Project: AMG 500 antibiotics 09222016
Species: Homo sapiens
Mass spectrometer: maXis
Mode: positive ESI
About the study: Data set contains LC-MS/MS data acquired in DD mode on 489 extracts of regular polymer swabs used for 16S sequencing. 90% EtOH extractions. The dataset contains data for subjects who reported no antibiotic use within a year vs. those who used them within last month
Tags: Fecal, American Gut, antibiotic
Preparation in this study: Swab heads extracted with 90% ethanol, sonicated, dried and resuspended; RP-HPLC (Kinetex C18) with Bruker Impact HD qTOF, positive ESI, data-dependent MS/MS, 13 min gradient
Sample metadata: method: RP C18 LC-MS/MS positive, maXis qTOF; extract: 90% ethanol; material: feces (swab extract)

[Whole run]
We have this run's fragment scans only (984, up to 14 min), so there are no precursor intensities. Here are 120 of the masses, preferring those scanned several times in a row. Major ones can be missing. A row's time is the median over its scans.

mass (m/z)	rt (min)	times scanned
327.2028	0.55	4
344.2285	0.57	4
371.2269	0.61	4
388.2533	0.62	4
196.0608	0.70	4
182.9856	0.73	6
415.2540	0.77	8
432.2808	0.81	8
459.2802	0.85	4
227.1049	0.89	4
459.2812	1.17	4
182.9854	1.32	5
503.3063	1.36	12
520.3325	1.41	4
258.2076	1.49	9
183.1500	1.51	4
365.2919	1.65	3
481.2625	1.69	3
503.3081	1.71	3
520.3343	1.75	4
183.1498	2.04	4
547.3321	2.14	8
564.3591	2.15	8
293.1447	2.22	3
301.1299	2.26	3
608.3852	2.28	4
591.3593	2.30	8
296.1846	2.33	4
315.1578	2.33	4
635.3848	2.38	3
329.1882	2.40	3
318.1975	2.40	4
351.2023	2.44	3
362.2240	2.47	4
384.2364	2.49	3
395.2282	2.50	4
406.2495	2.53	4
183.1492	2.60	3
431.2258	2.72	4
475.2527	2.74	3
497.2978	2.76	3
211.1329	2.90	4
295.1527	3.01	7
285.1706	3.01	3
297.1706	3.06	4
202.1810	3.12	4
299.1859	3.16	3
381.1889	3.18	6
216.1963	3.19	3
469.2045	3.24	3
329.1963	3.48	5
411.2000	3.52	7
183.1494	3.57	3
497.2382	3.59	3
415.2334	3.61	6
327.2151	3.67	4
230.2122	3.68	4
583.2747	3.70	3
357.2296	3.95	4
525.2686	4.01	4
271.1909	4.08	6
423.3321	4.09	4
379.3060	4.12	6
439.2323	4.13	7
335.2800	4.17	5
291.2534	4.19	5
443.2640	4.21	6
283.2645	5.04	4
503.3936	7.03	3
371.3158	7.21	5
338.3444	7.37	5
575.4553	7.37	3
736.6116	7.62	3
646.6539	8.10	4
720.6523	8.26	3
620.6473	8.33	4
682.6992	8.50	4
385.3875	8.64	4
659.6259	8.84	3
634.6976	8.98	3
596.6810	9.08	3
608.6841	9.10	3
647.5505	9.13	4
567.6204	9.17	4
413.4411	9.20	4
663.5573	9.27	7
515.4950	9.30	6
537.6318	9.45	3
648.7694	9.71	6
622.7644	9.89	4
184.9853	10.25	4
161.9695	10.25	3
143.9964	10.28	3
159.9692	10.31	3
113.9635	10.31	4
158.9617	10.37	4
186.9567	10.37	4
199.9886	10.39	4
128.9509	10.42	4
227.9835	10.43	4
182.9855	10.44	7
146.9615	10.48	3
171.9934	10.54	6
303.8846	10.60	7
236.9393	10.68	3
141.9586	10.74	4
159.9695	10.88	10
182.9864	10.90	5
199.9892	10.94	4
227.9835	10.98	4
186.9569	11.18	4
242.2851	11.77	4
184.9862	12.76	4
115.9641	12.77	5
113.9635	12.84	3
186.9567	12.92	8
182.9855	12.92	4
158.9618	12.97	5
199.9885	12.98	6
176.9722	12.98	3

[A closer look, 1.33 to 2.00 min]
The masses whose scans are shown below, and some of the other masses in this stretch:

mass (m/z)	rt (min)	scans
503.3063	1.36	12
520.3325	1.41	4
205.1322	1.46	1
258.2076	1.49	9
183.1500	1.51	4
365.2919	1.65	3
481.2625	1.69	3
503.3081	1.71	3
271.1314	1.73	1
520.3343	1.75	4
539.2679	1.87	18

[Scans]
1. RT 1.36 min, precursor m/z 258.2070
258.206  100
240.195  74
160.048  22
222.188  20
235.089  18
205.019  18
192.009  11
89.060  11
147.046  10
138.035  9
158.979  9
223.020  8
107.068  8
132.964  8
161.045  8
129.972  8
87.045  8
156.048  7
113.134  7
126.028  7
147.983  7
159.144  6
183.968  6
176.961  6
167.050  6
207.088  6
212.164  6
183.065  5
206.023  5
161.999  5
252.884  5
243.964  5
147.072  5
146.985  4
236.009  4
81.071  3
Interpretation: Likely formula C14H27NO3 ([M+H]+, ion C14H28NO3+).

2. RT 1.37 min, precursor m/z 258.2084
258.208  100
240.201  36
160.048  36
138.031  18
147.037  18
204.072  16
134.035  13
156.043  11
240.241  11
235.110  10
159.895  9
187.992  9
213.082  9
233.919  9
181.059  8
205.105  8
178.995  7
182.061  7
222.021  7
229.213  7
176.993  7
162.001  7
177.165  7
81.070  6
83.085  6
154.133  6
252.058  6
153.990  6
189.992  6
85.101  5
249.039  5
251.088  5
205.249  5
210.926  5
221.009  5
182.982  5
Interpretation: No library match. Formula: undetermined. Fragments with one fitting formula: 85.101 C6H13+, 81.070 C6H9+.

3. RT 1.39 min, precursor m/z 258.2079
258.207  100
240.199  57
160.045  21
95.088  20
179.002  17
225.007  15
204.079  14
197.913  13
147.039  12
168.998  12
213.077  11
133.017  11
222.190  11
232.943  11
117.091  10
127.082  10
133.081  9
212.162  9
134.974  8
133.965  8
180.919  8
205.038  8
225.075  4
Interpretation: Best ion formula, uncertain: C14H28NO3+. This scan alone may not settle the call.

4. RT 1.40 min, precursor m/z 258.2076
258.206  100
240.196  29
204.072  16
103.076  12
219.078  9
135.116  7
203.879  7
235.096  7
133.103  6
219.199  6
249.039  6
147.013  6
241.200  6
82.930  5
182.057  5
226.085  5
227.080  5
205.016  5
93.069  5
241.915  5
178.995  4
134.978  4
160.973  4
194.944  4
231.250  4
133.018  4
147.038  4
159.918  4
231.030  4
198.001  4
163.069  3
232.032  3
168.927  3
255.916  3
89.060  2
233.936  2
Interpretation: Best ion formula, uncertain: C14H28NO3+.

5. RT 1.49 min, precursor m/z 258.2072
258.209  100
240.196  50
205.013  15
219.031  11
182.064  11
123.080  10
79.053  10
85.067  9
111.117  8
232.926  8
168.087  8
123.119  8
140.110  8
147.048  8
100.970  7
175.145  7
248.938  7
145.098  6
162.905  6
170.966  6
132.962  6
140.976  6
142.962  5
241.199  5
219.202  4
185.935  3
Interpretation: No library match. Tentative formulas, best first: C14H28NO3+ 0.69. The first would be C14H27NO3 as [M+H]+. Assuming C14H28NO3+: peaks explained: 240.196 C14H26NO2+, 123.080 C8H11O+, 111.117 C8H15+, 79.053 C6H7+. Precursor loses H2O to 240.196.

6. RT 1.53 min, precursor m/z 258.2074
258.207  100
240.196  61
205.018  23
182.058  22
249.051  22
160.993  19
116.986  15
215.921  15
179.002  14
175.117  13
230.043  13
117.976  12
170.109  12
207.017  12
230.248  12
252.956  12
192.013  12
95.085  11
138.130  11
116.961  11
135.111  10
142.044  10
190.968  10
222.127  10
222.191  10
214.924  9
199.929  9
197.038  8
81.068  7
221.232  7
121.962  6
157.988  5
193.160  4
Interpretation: Best ion formula, uncertain: C14H28NO3+. Much of the strong signal is not assigned to this ion.

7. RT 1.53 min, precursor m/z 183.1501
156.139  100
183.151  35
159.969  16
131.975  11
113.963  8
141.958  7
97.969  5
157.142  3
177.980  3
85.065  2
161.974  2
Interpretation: Likely formula C10H18N2O ([M+H]+, ion C10H19N2O+). (p = 0.92).
Assigned peaks:
- m/z 156.139 C9H18NO+ loss of HCN
- m/z 183.151 precursor

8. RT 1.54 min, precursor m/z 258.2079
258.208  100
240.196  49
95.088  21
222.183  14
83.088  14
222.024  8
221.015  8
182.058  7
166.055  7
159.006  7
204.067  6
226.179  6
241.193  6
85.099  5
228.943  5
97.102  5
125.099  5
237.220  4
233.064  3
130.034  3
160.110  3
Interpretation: Best ion formula, uncertain: C14H28NO3+. This scan alone may not settle the call.

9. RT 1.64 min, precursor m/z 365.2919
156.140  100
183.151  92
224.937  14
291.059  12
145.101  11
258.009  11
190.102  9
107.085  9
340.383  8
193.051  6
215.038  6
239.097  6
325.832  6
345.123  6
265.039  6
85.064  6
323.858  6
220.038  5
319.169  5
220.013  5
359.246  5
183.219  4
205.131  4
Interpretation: Composition C20H37N4O2+; not identified further. This scan alone may not settle the call. Much of the strong signal is not assigned to this ion.

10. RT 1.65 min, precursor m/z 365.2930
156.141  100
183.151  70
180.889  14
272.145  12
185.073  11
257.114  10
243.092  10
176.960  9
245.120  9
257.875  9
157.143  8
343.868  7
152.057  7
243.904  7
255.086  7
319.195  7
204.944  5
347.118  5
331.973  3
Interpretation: Best ion formula, uncertain: C20H37N4O2+. This scan alone may not settle the call. Much of the strong signal is not assigned to this ion.

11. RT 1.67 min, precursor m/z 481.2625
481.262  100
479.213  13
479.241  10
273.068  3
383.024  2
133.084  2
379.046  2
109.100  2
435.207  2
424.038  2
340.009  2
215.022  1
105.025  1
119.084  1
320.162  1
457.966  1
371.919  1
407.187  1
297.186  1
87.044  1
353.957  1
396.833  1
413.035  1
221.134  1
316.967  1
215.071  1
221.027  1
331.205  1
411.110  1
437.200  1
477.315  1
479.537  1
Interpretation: Composition C20H42NaO11+; not identified further. Another ion of the same compound would help confirm this.

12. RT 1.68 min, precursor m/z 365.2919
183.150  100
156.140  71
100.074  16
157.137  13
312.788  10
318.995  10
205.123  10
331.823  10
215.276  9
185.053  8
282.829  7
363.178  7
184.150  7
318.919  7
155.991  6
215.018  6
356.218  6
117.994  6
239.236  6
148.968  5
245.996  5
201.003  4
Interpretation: Best ion formula, uncertain: C20H37N4O2+. Another ion of the same compound would help confirm this. (p = 0.69).
Assigned peaks:
- m/z 183.150 C10H19N2O+
- m/z 205.123 C13H17O2+

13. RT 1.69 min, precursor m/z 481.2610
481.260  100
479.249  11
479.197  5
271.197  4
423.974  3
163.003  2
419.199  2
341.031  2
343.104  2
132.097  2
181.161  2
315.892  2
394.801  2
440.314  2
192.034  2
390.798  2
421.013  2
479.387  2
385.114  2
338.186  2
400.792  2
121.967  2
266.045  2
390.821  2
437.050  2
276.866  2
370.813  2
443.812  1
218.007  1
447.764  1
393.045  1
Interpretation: Best ion formula, uncertain: C20H42NaO11+. Another ion of the same compound would help confirm this.

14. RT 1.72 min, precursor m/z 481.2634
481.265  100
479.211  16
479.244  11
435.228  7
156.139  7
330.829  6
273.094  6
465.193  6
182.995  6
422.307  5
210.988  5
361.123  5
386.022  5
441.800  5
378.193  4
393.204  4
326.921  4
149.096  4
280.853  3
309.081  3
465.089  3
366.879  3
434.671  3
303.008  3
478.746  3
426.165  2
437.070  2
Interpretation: Best ion formula, uncertain: C20H42NaO11+. Another ion of the same compound would help confirm this.

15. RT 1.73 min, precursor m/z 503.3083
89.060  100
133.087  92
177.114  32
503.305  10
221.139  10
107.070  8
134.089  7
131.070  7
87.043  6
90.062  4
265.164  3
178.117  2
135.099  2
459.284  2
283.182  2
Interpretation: [M+H]+ of undecaethylene glycol (C22H46O12); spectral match. O(CCOCCOCCO)CCOCCOCCOCCOCCOCCOCCOCCO.
Assigned peaks:
- m/z 89.060 C4H9O2+ (piece *CCOCCO)
- m/z 107.070 C4H11O3+ (piece *OCCOCCO)
- m/z 131.070 C6H11O3+
- m/z 133.087 C6H13O3+ (piece *CCOCCOCCO)
- m/z 221.139 C10H21O5+ (piece *CCOCCOCCOCCOCCO)
- m/z 265.164 C12H25O6+ (piece *CCOCCOCCOCCOCCOCCO)
- m/z 503.305 precursor

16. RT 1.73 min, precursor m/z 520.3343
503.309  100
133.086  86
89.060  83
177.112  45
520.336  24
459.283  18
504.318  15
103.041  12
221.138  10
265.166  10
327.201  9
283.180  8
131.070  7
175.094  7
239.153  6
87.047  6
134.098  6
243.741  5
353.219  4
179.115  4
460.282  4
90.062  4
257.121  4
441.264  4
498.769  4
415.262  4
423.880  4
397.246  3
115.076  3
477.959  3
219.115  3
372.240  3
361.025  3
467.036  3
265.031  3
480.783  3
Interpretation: Comes out with scan 15, and the two masses fit one molecule, C22H46O12, as [M+H]+ there and [M+NH4]+ here. Likely undecaethylene glycol, OCCOCCOCCOCCOCCOCCOCCOCCOCCOCCOCCO (C22H46O12, [M+NH4]+). (p = 0.83).
Assigned peaks:
- m/z 89.060 C4H9O2+ (piece *CCOCCO)
- m/z 131.070 C6H11O3+
- m/z 133.086 C6H13O3+ (piece *CCOCCOCCO)
- m/z 177.112 C8H17O4+ (piece *CCOCCOCCOCCO)
- m/z 221.138 C10H21O5+ (piece *CCOCCOCCOCCOCCO)
- m/z 265.166 C12H25O6+ (piece *CCOCCOCCOCCOCCOCCO)
- m/z 327.201 C14H31O8+ (piece *OCCOCCOCCOCCOCCOCCOCCO)
- m/z 503.309 C22H47O12+ loss of NH3
- m/z 520.336 precursor
Possible structures for C22H46O12 [M+NH4]+ (probability):
- undecaethylene glycol, OCCOCCOCCOCCOCCOCCOCCOCCOCCOCCOCCO (83%)
- other (17%)

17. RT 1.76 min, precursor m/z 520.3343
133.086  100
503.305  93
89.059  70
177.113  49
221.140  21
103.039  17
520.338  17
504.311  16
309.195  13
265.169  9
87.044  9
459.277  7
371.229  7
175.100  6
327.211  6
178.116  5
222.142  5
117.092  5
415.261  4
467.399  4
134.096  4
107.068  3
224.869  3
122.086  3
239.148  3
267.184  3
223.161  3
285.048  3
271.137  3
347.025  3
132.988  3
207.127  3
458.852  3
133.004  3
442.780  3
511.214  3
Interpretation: Appears at about the same time as scan 15, and the two masses fit one molecule, C22H46O12, as [M+H]+ there and [M+NH4]+ here. Likely undecaethylene glycol, OCCOCCOCCOCCOCCOCCOCCOCCOCCOCCOCCO (C22H46O12, [M+NH4]+). (p = 0.83).
Assigned peaks:
- m/z 87.044 C4H7O2+
- m/z 89.059 C4H9O2+ (piece *CCOCCO)
- m/z 103.039 C4H7O3+
- m/z 133.086 C6H13O3+ (piece *CCOCCOCCO)
- m/z 177.113 C8H17O4+ (piece *CCOCCOCCOCCO)
- m/z 221.140 C10H21O5+ (piece *CCOCCOCCOCCOCCO)
- m/z 371.229 C16H35O9+ (piece *OCCOCCOCCOCCOCCOCCOCCOCCO)
- m/z 459.277 C20H43O11+ (piece *OCCOCCOCCOCCOCCOCCOCCOCCOCCOCCO)
- m/z 503.305 C22H47O12+ loss of NH3
- m/z 520.338 precursor
Possible structures for C22H46O12 [M+NH4]+ (probability):
- undecaethylene glycol, OCCOCCOCCOCCOCCOCCOCCOCCOCCOCCOCCO (83%)
- other (17%)

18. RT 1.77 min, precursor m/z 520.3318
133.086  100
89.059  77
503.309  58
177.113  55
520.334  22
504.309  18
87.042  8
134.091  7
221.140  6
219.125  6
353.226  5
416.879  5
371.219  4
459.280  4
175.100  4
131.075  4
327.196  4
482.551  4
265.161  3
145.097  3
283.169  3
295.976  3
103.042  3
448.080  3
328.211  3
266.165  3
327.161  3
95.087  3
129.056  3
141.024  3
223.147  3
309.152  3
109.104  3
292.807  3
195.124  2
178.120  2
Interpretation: Comes out with scan 15, and the two masses fit one molecule, C22H46O12, as [M+H]+ there and [M+NH4]+ here. Tentative: undecaethylene glycol (C22H46O12, [M+NH4]+), OCCOCCOCCOCCOCCOCCOCCOCCOCCOCCOCCO, or a close isomer.
Assigned peaks:
- m/z 89.059 C4H9O2+
- m/z 133.086 C6H13O3+
- m/z 177.113 C8H17O4+
- m/z 503.309 C22H47O12+ loss of NH3
- m/z 520.334 precursor

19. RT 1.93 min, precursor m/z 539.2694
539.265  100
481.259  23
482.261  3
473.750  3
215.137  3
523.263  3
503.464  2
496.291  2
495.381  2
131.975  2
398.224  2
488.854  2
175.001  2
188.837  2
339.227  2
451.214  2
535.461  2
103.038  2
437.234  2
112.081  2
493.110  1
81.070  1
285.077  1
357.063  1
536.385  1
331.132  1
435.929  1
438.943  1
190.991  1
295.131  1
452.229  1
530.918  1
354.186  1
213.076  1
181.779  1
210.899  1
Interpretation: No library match. Formula: undetermined. Fragments with one fitting formula: 103.038 C4H7O3+, 81.070 C6H9+.

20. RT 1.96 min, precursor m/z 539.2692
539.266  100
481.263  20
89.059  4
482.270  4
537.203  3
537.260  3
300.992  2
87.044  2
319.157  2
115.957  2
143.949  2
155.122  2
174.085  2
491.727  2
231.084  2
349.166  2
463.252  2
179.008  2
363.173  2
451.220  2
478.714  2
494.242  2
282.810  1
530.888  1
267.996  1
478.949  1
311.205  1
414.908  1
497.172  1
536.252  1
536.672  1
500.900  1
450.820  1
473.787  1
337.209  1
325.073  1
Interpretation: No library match. Formula: undetermined. Fragments with one fitting formula: 89.059 C4H9O2+, 87.044 C4H7O2+. Commonly read as 89.059 (polyethylene glycol unit), though other structures fit.

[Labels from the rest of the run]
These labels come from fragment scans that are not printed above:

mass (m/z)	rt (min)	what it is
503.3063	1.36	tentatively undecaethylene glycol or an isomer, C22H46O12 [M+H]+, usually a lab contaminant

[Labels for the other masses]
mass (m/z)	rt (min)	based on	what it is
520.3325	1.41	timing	probably [M+NH4]+ of the molecule that gives 503.3063 (tentatively undecaethylene glycol or an isomer), usually a lab contaminant
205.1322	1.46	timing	probably [M+Na]+ of the molecule that gives 183.1500 (C10H18N2O)
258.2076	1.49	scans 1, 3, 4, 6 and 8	probably C14H27NO3 [M+H]+
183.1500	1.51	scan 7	probably C10H18N2O [M+H]+
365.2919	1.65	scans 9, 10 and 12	probably C20H37N4O2+ (the spectrum may be mixed)
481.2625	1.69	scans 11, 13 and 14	probably C20H42NaO11+
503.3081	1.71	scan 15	putatively undecaethylene glycol, C22H46O12 [M+H]+, usually a lab contaminant
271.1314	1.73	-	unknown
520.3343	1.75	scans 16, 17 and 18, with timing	probably [M+NH4]+ of the molecule that gives 503.3081 (putatively undecaethylene glycol), usually a lab contaminant
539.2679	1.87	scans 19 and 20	unknown

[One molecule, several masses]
- At 1.36 min, 2 masses probably come from one molecule, tentatively undecaethylene glycol or an isomer (C22H46O12), usually a lab contaminant: 503.3063 [M+H]+ and 520.3325 [M+NH4]+.
- At 1.51 min, 2 masses probably come from one molecule, C10H18N2O: 183.1500 [M+H]+ and 205.1322 [M+Na]+.
- At 1.71 min, 2 masses probably come from one molecule, putatively undecaethylene glycol (C22H46O12), usually a lab contaminant: 503.3081 [M+H]+ and 520.3343 [M+NH4]+.